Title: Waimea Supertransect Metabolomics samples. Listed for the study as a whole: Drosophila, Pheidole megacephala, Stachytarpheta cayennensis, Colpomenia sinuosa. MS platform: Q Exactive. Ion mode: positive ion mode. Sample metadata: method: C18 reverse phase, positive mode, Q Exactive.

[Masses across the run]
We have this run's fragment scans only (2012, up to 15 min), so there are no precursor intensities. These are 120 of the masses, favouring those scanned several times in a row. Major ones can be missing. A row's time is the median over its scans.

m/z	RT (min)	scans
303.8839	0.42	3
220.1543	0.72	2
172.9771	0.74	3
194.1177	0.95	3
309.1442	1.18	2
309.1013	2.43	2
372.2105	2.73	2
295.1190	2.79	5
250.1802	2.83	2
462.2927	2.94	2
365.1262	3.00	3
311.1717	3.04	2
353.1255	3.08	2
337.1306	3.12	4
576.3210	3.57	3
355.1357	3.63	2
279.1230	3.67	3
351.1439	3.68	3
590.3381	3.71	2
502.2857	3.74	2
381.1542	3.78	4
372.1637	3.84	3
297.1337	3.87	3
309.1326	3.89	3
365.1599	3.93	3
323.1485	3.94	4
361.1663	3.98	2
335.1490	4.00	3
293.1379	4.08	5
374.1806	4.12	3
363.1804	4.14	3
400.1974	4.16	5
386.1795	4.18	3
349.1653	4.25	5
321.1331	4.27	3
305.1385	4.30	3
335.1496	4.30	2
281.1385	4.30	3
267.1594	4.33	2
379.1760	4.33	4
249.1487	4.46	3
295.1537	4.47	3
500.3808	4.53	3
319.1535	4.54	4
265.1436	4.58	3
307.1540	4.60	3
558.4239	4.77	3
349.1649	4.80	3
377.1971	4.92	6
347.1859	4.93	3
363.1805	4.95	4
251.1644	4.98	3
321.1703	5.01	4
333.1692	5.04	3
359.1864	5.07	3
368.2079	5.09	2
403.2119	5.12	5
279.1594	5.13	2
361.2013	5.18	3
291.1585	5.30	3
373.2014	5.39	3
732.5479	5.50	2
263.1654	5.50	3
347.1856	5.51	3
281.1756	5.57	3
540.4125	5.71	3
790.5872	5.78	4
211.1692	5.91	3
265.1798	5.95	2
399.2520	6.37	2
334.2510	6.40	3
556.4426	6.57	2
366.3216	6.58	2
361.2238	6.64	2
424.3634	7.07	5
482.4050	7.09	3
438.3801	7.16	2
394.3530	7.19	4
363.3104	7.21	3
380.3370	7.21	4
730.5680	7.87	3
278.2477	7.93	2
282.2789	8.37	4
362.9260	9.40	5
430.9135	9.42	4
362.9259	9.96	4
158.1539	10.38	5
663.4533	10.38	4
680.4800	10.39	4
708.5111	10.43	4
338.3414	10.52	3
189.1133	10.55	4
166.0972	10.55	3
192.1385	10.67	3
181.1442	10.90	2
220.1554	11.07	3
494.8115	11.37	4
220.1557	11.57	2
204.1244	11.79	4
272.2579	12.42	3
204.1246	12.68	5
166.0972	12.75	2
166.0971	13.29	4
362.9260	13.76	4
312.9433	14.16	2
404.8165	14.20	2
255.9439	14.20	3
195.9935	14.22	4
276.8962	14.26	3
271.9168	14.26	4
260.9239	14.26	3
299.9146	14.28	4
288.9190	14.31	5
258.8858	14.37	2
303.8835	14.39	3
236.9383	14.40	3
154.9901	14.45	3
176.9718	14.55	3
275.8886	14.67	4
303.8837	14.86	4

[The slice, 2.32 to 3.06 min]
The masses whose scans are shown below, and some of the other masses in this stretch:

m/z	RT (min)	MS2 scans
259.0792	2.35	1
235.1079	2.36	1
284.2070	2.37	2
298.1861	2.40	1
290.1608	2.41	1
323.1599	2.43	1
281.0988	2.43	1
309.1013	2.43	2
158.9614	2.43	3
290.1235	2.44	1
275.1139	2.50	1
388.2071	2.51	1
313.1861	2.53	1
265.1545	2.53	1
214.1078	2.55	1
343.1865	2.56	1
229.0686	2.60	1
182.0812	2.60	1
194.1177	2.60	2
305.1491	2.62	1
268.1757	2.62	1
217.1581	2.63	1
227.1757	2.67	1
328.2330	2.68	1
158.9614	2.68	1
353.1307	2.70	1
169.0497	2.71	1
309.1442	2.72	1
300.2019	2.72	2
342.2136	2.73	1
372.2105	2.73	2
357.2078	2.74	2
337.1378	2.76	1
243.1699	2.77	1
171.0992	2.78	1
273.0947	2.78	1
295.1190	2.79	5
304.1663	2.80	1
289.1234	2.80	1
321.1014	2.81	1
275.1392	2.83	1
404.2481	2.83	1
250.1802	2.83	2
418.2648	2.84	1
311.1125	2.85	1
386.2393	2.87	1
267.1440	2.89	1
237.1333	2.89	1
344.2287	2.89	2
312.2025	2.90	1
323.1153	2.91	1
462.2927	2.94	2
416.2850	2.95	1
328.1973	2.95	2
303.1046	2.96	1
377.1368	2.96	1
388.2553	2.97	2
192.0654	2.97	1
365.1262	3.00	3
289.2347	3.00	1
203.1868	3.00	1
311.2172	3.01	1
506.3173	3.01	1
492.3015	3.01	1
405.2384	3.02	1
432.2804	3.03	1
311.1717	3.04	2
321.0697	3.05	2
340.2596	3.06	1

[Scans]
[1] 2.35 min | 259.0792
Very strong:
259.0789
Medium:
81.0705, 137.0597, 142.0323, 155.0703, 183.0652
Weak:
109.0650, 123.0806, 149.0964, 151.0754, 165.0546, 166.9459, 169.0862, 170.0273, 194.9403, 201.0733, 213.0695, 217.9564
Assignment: Small ions: 81.0705 C6H9+.

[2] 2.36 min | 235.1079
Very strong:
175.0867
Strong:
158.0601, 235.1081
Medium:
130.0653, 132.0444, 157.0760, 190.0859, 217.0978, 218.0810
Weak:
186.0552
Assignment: Ion C12H15N2O3+, likely [M+H]+ of C12H14N2O3; structure open. Confidence 0.87.
Annotated peaks: 130.0653 C9H8N+ | 132.0444 C8H6NO+ | 157.0760 C10H9N2+ (loss of C2H6O3) | 158.0601 C10H8NO+ (loss of C2H7NO2) | 175.0867 C10H11N2O+ (loss of C2H4O2) | 190.0859 C11H12NO2+ (loss of CH3NO) | 217.0978 C12H13N2O2+ (loss of H2O) | 218.0810 C12H12NO3+ (loss of NH3) | 235.1081 C12H15N2O3+ (precursor)

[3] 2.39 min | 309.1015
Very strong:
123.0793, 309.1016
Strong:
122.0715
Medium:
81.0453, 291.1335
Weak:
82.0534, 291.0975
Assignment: Ion formula probably C13H17N4O3S+. Confidence 0.66.
Annotated peaks: 81.0453 C4H5N2+ | 122.0715 C6H8N3+ | 123.0793 C6H9N3+• | 309.1016 C13H17N4O3S+ (precursor)
Chance of each structure: 0.30 cycotiamine, CC(=C1CCOC(=O)S1)N(C=O)Cc1cnc(C)nc1N as [M+H]+ | 0.06 Cc1ncc(C[n+]2csc(CCOC(=O)O)c2C)c(N)n1 as [M]+ (in silico) | 0.64 something else

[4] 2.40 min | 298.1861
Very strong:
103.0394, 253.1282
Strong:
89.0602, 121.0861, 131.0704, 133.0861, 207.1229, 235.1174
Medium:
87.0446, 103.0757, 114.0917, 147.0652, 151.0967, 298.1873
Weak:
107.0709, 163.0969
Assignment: Ion formula C12H28NO7+; adduct and structure open. Confidence 1.00.
Annotated peaks: 87.0446 C4H7O2+ | 89.0602 C4H9O2+ | 103.0394 C4H7O3+ | 103.0757 C5H11O2+ | 121.0861 C5H13O3+ | 131.0704 C6H11O3+ | 133.0861 C6H13O3+ | 147.0652 C6H11O4+ | 151.0967 C6H15O4+ | 207.1229 C9H19O5+ (loss of C3H9NO2) | 235.1174 C10H19O6+ | 253.1282 C10H21O7+ (loss of C2H7N) | 298.1873 C12H28NO7+ (precursor)

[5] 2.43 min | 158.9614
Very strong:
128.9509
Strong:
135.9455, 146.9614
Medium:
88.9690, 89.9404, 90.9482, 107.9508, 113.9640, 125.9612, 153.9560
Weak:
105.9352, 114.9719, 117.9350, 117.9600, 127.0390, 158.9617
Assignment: Likely salt cluster ion. Confidence 0.80.

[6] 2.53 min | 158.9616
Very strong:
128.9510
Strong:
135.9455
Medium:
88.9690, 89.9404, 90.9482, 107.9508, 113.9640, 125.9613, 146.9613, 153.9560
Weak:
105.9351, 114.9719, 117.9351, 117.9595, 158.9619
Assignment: Likely salt cluster ion. Confidence 0.80.

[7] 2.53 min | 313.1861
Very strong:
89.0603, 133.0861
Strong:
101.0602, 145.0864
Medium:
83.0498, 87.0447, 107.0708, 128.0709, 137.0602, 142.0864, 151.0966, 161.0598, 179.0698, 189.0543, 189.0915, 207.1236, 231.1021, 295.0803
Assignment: Ion C13H29O8+, likely [M+H]+ of C13H28O8; structure open. Confidence 0.97.
Annotated peaks: 83.0498 C5H7O+ | 87.0447 C4H7O2+ | 89.0603 C4H9O2+ | 101.0602 C5H9O2+ | 107.0708 C4H11O3+ | 133.0861 C6H13O3+ | 137.0602 C8H9O2+ | 145.0864 C7H13O3+ | 151.0966 C6H15O4+ | 161.0598 C10H9O2+ | 207.1236 C9H19O5+
Chance of each structure for C13H28O8 [M+H]+: 0.08 OCCOCCOCCOCC(O)COCCOCCO (in silico) | 0.06 OCCOCCOCCOCC(CO)OCCOCCO | 0.03 pentaerythritol ethoxylate (3/4 EO/OH), OCCOCC(COCCO)(COCCO)COCCO | 0.83 something else

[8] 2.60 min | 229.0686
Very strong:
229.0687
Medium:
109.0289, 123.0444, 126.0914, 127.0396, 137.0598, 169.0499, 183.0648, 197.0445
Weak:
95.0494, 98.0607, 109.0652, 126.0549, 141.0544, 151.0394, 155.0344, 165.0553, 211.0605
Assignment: Ion formula probably C8H14NaO6+. The call may need more than this one scan. Confidence 0.67.
Annotated peaks: 95.0494 C6H7O+ | 109.0289 C6H5O2+ | 109.0652 C7H9O+ | 123.0444 C7H7O2+ | 127.0396 C6H7O3+ | 137.0598 C8H9O2+ | 141.0544 C7H9O3+ | 151.0394 C8H7O3+ | 155.0344 C7H7O4+ | 169.0499 C8H9O4+ | 229.0687 C8H14NaO6+ (precursor)

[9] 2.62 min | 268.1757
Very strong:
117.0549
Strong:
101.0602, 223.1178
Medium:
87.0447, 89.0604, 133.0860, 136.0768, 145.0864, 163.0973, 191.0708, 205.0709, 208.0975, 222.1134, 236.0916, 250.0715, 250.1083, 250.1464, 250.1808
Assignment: Ion C11H26NO6+, likely [M+NH4]+ of C11H22O6; structure open. Confidence 0.92.
Annotated peaks: 87.0447 C4H7O2+ | 89.0604 C4H9O2+ | 101.0602 C5H9O2+ | 117.0549 C5H9O3+ | 133.0860 C6H13O3+ | 145.0864 C7H13O3+ | 163.0973 C7H15O4+ | 223.1178 C9H19O6+ (loss of C2H7N)
Chance of each structure for C11H22O6 [M+NH4]+: 0.11 methyl 2-[2-[2-(2-ethoxyethoxy)ethoxy]ethoxy]acetate, CCOCCOCCOCCOCC(=O)OC | 0.89 something else

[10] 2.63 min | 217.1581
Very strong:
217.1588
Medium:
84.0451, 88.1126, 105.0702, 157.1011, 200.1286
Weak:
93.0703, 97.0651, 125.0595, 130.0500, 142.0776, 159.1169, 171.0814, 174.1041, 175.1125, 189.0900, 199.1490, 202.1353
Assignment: Ion formula probably C15H21O+.

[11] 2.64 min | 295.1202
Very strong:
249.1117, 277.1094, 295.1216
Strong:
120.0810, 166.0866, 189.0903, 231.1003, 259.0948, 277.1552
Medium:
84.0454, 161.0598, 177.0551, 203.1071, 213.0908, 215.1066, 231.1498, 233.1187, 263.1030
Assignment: Precursor loses H2O to 277.1094. Small ions: 120.0810 C8H10N+, 84.0454 C4H6NO+.

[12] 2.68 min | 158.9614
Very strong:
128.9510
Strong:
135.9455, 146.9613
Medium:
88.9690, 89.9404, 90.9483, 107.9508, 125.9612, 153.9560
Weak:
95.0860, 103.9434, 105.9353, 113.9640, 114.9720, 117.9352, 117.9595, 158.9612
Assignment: Likely salt cluster ion. Confidence 0.80.

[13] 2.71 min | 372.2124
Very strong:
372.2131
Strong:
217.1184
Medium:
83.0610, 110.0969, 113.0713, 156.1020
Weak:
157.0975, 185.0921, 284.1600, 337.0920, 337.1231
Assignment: Candidate ion formulas, none certain: C17H30N3O6+, score 0.38. Small ions: 113.0713 C5H9N2O+, 110.0969 C7H12N+, 83.0610 C4H7N2+.

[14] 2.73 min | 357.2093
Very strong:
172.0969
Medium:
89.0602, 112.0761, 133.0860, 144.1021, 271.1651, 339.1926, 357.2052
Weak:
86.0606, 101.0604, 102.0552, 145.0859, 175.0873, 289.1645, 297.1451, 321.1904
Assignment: Ion C15H33O9+, likely [M+H]+ of C15H32O9; structure open. Much of the strong signal is not assigned to this ion.

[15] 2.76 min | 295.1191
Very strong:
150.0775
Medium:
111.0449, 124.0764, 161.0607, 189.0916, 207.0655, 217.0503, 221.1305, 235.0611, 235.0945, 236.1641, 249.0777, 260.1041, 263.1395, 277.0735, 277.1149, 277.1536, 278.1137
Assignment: Ion formula probably C15H19O6+. This scan alone may not settle the call.

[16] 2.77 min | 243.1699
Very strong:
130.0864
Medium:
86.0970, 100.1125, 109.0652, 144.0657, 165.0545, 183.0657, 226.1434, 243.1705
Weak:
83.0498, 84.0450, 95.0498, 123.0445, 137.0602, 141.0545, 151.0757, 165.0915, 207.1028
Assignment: Ion C12H23N2O3+, likely [M+H]+ of C12H22N2O3; structure open. Confidence 0.97.
Annotated peaks: 84.0450 C4H6NO+ | 86.0970 C5H12N+ | 100.1125 C6H14N+ | 109.0652 C7H9O+ | 130.0864 C6H12NO2+ | 144.0657 C6H10NO3+ (loss of C6H13N) | 226.1434 C12H20NO3+ (loss of NH3) | 243.1705 C12H23N2O3+ (precursor)

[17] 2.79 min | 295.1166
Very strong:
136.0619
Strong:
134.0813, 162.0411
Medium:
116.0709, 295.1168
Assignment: Ion C11H15N6O4+, likely [M+H]+ of C11H14N6O4; structure open. Confidence 0.87.
Annotated peaks: 116.0709 C5H10NO2+ | 134.0813 C5H12NO3+ | 136.0619 C5H6N5+ | 162.0411 C6H4N5O+ | 295.1168 C11H15N6O4+ (precursor)
Chance of each structure for C11H14N6O4 [M+H]+: 0.09 NC(=O)Nc1ncnc2c1ncn2C1CC(O)C(CO)O1 | 0.03 O=C(Nc1ncnc2nc[nH]c12)NC1COC(CO)C1O (in silico) | 0.88 something else

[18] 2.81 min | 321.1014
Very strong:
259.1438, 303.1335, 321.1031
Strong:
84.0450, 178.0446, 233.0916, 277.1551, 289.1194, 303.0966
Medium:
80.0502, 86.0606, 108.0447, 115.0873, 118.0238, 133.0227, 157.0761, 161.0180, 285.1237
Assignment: Small ions: 157.0761 C10H9N2+, 115.0873 C5H11N2O+, 86.0606 C4H8NO+, 84.0450 C4H6NO+, 80.0502 C5H6N+.

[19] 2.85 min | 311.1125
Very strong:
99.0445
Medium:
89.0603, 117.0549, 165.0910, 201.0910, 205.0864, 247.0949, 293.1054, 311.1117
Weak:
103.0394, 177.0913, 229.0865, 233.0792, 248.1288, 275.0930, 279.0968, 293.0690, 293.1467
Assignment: Ion C15H19O7+, likely [M+H]+ of C15H18O7; structure open. Confidence 0.77.
Annotated peaks: 89.0603 C4H9O2+ | 99.0445 C5H7O2+ | 117.0549 C5H9O3+ | 165.0910 C10H13O2+ | 201.0910 C13H13O2+ | 205.0864 C12H13O3+ | 275.0930 C15H15O5+ (loss of 2 H2O) | 311.1117 C15H19O7+ (precursor)

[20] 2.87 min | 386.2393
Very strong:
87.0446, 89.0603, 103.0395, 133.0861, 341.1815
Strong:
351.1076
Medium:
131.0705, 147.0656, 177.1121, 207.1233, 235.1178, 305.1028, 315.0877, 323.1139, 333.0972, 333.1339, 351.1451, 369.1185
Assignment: Ion C16H36NO9+, likely [M+NH4]+ of C16H32O9; structure open. Confidence 0.92.
Annotated peaks: 87.0446 C4H7O2+ | 89.0603 C4H9O2+ | 103.0395 C4H7O3+ | 131.0705 C6H11O3+ | 133.0861 C6H13O3+ | 147.0656 C6H11O4+ | 177.1121 C8H17O4+ | 207.1233 C9H19O5+ | 341.1815 C14H29O9+ (loss of C2H7N)
Chance of each structure for C16H32O9 [M+NH4]+: 0.15 CCOC(=O)COCCOCCOCCOCCOCCOCCO | 0.85 something else

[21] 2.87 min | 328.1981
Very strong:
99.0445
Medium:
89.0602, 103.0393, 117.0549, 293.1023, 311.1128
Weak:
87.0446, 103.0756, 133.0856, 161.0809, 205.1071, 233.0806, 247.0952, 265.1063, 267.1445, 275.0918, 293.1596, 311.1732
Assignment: Ion C13H30NO8+, likely [M+NH4]+ of C13H26O8; structure open. Confidence 0.97.
Annotated peaks: 89.0602 C4H9O2+ | 99.0445 C5H7O2+ | 103.0393 C4H7O3+ | 117.0549 C5H9O3+ | 133.0856 C6H13O3+ | 161.0809 C7H13O4+

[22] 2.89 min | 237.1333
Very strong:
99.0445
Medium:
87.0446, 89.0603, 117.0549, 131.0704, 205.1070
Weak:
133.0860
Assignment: Ion C10H21O6+, likely [M+H]+ of C10H20O6; structure open. Confidence 0.99.
Annotated peaks: 87.0446 C4H7O2+ | 89.0603 C4H9O2+ | 99.0445 C5H7O2+ | 117.0549 C5H9O3+ | 131.0704 C6H11O3+ | 205.1070 C9H17O5+ (loss of CH4O)
Chance of each structure for C10H20O6 [M+H]+: 0.07 methyl 3-[2-[2-(2-hydroxyethoxy)ethoxy]ethoxy]propanoate, COC(=O)CCOCCOCCOCCO | 0.04 COCCOC(=O)CCOCCOCCO (in silico) | 0.89 something else

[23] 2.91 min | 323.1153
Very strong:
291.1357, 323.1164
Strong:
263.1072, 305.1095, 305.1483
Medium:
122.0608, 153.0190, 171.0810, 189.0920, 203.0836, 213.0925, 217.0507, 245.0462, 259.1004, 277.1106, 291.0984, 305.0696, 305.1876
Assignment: Precursor loses CH2O2 to 277.1106, CH2O2 + H2O to 259.1004. Small ions: 122.0608 C7H8NO+.

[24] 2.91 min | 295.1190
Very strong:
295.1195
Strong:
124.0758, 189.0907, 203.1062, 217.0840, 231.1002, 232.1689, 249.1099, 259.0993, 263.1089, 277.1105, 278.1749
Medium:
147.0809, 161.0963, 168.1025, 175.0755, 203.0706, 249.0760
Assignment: Ion formula probably C15H19O6+. Confidence 0.75.
Annotated peaks: 147.0809 C10H11O+ | 161.0963 C11H13O+ | 175.0755 C11H11O2+ | 189.0907 C12H13O2+ | 203.0706 C12H11O3+ (loss of C3H8O3) | 203.1062 C13H15O2+ (loss of C2H4O4) | 249.0760 C13H13O5+ (loss of C2H6O) | 295.1195 C15H19O6+ (precursor)

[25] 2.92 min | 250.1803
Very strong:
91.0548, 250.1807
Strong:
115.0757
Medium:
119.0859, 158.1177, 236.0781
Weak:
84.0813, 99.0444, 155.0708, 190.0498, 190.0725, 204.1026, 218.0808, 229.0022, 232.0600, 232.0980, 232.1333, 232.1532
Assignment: Ion C15H24NO2+, likely [M+H]+ of C15H23NO2; structure open. Confidence 0.97.
Annotated peaks: 84.0813 C5H10N+ | 91.0548 C7H7+ | 115.0757 C6H11O2+ | 119.0859 C9H11+ | 158.1177 C8H16NO2+ (loss of C7H8) | 250.1807 C15H24NO2+ (precursor)
Chance of each structure for C15H23NO2 [M+H]+: 0.50 6-(1-phenylpropan-2-ylamino)hexanoic acid, CC(Cc1ccccc1)NCCCCCC(=O)O | 0.04 ethyl 4-(1-phenylpropan-2-ylamino)butanoate, CCOC(=O)CCCNC(C)Cc1ccccc1 | 0.46 something else

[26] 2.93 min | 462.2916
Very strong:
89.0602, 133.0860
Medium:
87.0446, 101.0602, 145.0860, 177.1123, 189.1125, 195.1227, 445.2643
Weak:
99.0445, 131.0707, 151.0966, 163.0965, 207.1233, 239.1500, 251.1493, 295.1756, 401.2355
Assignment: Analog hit: undecaethylene glycol | OCCOCCOCCOCCOCCOCCOCCOCCOCCOCCOCCO | [M+NH4]+ | delta -58.0419 | -C3H6O. (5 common, 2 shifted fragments) Ion C19H44NO11+, neutral C19H40O11. Treat the relationship as a lead only.
Annotated peaks: 87.0446 C4H7O2+ | 89.0602 C4H9O2+ | 131.0707 C6H11O3+ | 133.0860 C6H13O3+ | 163.0965 C7H15O4+ | 177.1123 C8H17O4+ | 445.2643 C19H41O11+ (loss of NH3)

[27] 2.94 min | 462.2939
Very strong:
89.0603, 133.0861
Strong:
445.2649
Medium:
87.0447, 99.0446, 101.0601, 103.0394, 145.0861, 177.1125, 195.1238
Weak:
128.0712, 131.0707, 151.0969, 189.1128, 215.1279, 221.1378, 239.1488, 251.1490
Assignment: Ion C19H44NO11+, likely [M+NH4]+ of C19H40O11; structure open. Confidence 0.95.
Annotated peaks: 87.0447 C4H7O2+ | 89.0603 C4H9O2+ | 99.0446 C5H7O2+ | 101.0601 C5H9O2+ | 103.0394 C4H7O3+ | 133.0861 C6H13O3+ | 145.0861 C7H13O3+ | 177.1125 C8H17O4+ | 189.1128 C9H17O4+ | 195.1238 C8H19O5+ | 445.2649 C19H41O11+ (loss of NH3)
Chance of each structure for C19H40O11 [M+NH4]+: 0.08 OCCOCCOCCOCCOCCOCCOCCOCCOCC(O)CO (in silico) | 0.03 OCCOCCOCCOCCOCCOCCOCCOCCOCCOCO | 0.89 something else

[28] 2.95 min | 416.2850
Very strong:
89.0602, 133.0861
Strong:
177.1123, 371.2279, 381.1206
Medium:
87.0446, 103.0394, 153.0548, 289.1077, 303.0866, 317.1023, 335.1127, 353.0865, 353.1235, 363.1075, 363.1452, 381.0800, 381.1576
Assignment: Ion C18H42NO9+, likely [M+NH4]+ of C18H38O9; structure open. Confidence 0.89.
Annotated peaks: 87.0446 C4H7O2+ | 89.0602 C4H9O2+ | 103.0394 C4H7O3+ | 133.0861 C6H13O3+ | 153.0548 C8H9O3+ | 177.1123 C8H17O4+ | 371.2279 C16H35O9+ (loss of C2H7N)

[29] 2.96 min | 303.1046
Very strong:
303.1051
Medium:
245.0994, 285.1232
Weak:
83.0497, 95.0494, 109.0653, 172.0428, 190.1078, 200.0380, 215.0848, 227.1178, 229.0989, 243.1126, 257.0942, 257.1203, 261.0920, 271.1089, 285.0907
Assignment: Ion formula C11H20NaO8+; adduct and structure open. Another ion of the same compound would help confirm this.

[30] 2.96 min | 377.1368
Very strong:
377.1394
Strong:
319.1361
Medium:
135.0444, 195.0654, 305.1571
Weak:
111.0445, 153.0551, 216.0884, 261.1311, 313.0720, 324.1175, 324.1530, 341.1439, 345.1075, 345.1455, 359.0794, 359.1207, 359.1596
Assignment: Small ions: 153.0551 C8H9O3+, 111.0445 C6H7O2+.

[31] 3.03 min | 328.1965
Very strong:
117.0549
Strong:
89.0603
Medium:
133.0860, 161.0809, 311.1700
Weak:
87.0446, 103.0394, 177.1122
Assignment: Likely COC(=O)COCCOCCOCCOCCOCCO (C13H26O8, [M+NH4]+). Confidence 0.73.
Annotated peaks: 89.0603 C4H9O2+ (piece *CCOCCO) | 117.0549 C5H9O3+ | 133.0860 C6H13O3+ (piece *CCOCCOCCO) | 161.0809 C7H13O4+ | 177.1122 C8H17O4+ (piece *CCOCCOCCOCCO) | 311.1700 C13H27O8+ (loss of NH3)
Chance of each structure for C13H26O8 [M+NH4]+: 0.73 COC(=O)COCCOCCOCCOCCOCCO | 0.27 something else

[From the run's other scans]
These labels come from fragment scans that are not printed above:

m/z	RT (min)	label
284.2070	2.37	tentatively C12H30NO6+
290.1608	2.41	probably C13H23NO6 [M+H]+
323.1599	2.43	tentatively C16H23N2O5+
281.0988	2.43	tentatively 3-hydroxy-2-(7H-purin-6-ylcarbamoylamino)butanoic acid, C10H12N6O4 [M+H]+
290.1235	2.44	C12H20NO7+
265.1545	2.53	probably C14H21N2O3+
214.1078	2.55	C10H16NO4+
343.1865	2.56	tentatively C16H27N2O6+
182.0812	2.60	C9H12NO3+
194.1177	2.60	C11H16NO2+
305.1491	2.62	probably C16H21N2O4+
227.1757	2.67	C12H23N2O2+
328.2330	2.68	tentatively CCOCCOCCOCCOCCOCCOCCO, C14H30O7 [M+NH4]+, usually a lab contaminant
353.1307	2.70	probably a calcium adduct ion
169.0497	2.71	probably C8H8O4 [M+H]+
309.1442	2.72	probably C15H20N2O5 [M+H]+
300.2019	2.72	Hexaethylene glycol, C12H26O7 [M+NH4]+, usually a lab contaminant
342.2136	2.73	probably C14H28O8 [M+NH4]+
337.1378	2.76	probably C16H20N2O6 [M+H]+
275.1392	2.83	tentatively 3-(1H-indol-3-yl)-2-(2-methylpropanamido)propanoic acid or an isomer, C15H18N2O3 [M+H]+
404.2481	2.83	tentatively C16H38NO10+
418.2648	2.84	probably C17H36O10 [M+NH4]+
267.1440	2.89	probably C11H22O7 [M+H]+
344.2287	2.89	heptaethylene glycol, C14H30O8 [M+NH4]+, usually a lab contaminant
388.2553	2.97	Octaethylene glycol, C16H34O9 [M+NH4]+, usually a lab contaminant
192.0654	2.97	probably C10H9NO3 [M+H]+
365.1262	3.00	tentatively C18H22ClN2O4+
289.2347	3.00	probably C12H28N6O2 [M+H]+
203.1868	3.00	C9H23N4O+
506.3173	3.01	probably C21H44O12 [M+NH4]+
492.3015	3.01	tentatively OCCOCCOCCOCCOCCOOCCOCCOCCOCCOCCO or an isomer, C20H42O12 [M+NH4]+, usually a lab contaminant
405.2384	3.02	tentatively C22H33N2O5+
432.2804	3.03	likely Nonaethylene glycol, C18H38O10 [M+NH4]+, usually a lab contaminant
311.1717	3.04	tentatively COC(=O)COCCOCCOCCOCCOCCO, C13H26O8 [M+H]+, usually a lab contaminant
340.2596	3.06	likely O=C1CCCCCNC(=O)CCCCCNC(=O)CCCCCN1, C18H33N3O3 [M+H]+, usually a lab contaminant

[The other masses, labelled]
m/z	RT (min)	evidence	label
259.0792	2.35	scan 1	unlabelled
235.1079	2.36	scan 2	probably C12H14N2O3 [M+H]+
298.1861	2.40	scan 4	C12H28NO7+
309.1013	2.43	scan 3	tentatively C13H17N4O3S+
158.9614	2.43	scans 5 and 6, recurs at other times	probably a salt cluster ion (perhaps background, or a peak's tail)
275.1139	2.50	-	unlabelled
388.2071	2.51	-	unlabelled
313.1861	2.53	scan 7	probably C13H28O8 [M+H]+
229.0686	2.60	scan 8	tentatively C8H14NaO6+
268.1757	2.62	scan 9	probably C11H22O6 [M+NH4]+, in a PEG-type series, so probably a contaminant
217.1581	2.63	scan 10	tentatively C15H21O+
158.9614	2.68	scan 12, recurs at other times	probably a salt cluster ion (perhaps background, or a peak's tail)
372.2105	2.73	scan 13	unlabelled
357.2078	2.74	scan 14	probably C15H32O9 [M+H]+ (the spectrum may be mixed)
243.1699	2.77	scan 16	probably C12H22N2O3 [M+H]+
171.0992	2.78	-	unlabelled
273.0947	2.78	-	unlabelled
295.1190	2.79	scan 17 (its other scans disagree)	probably C11H14N6O4 [M+H]+
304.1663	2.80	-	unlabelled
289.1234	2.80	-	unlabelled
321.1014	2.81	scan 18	unlabelled
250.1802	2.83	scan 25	probably C15H23NO2 [M+H]+
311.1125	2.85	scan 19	probably C15H18O7 [M+H]+
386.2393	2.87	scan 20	probably C16H32O9 [M+NH4]+
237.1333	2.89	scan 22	probably C10H20O6 [M+H]+
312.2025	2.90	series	likely a PEG-type polymer or detergent, one of a series with steps of C2H4O
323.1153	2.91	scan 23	unlabelled
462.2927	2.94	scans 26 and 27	probably C19H40O11 [M+NH4]+
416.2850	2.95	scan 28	probably C18H38O9 [M+NH4]+
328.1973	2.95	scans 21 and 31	likely COC(=O)COCCOCCOCCOCCOCCO, C13H26O8 [M+NH4]+, usually a lab contaminant
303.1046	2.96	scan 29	probably C11H20NaO8+
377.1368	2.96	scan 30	unlabelled
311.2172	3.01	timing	probably [M+Na]+ of the molecule that gives 289.2347 (C12H28N6O2)
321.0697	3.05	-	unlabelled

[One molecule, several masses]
- At 3.00 min, 2 masses probably come from one molecule, C12H28N6O2: 289.2347 [M+H]+ and 311.2172 [M+Na]+.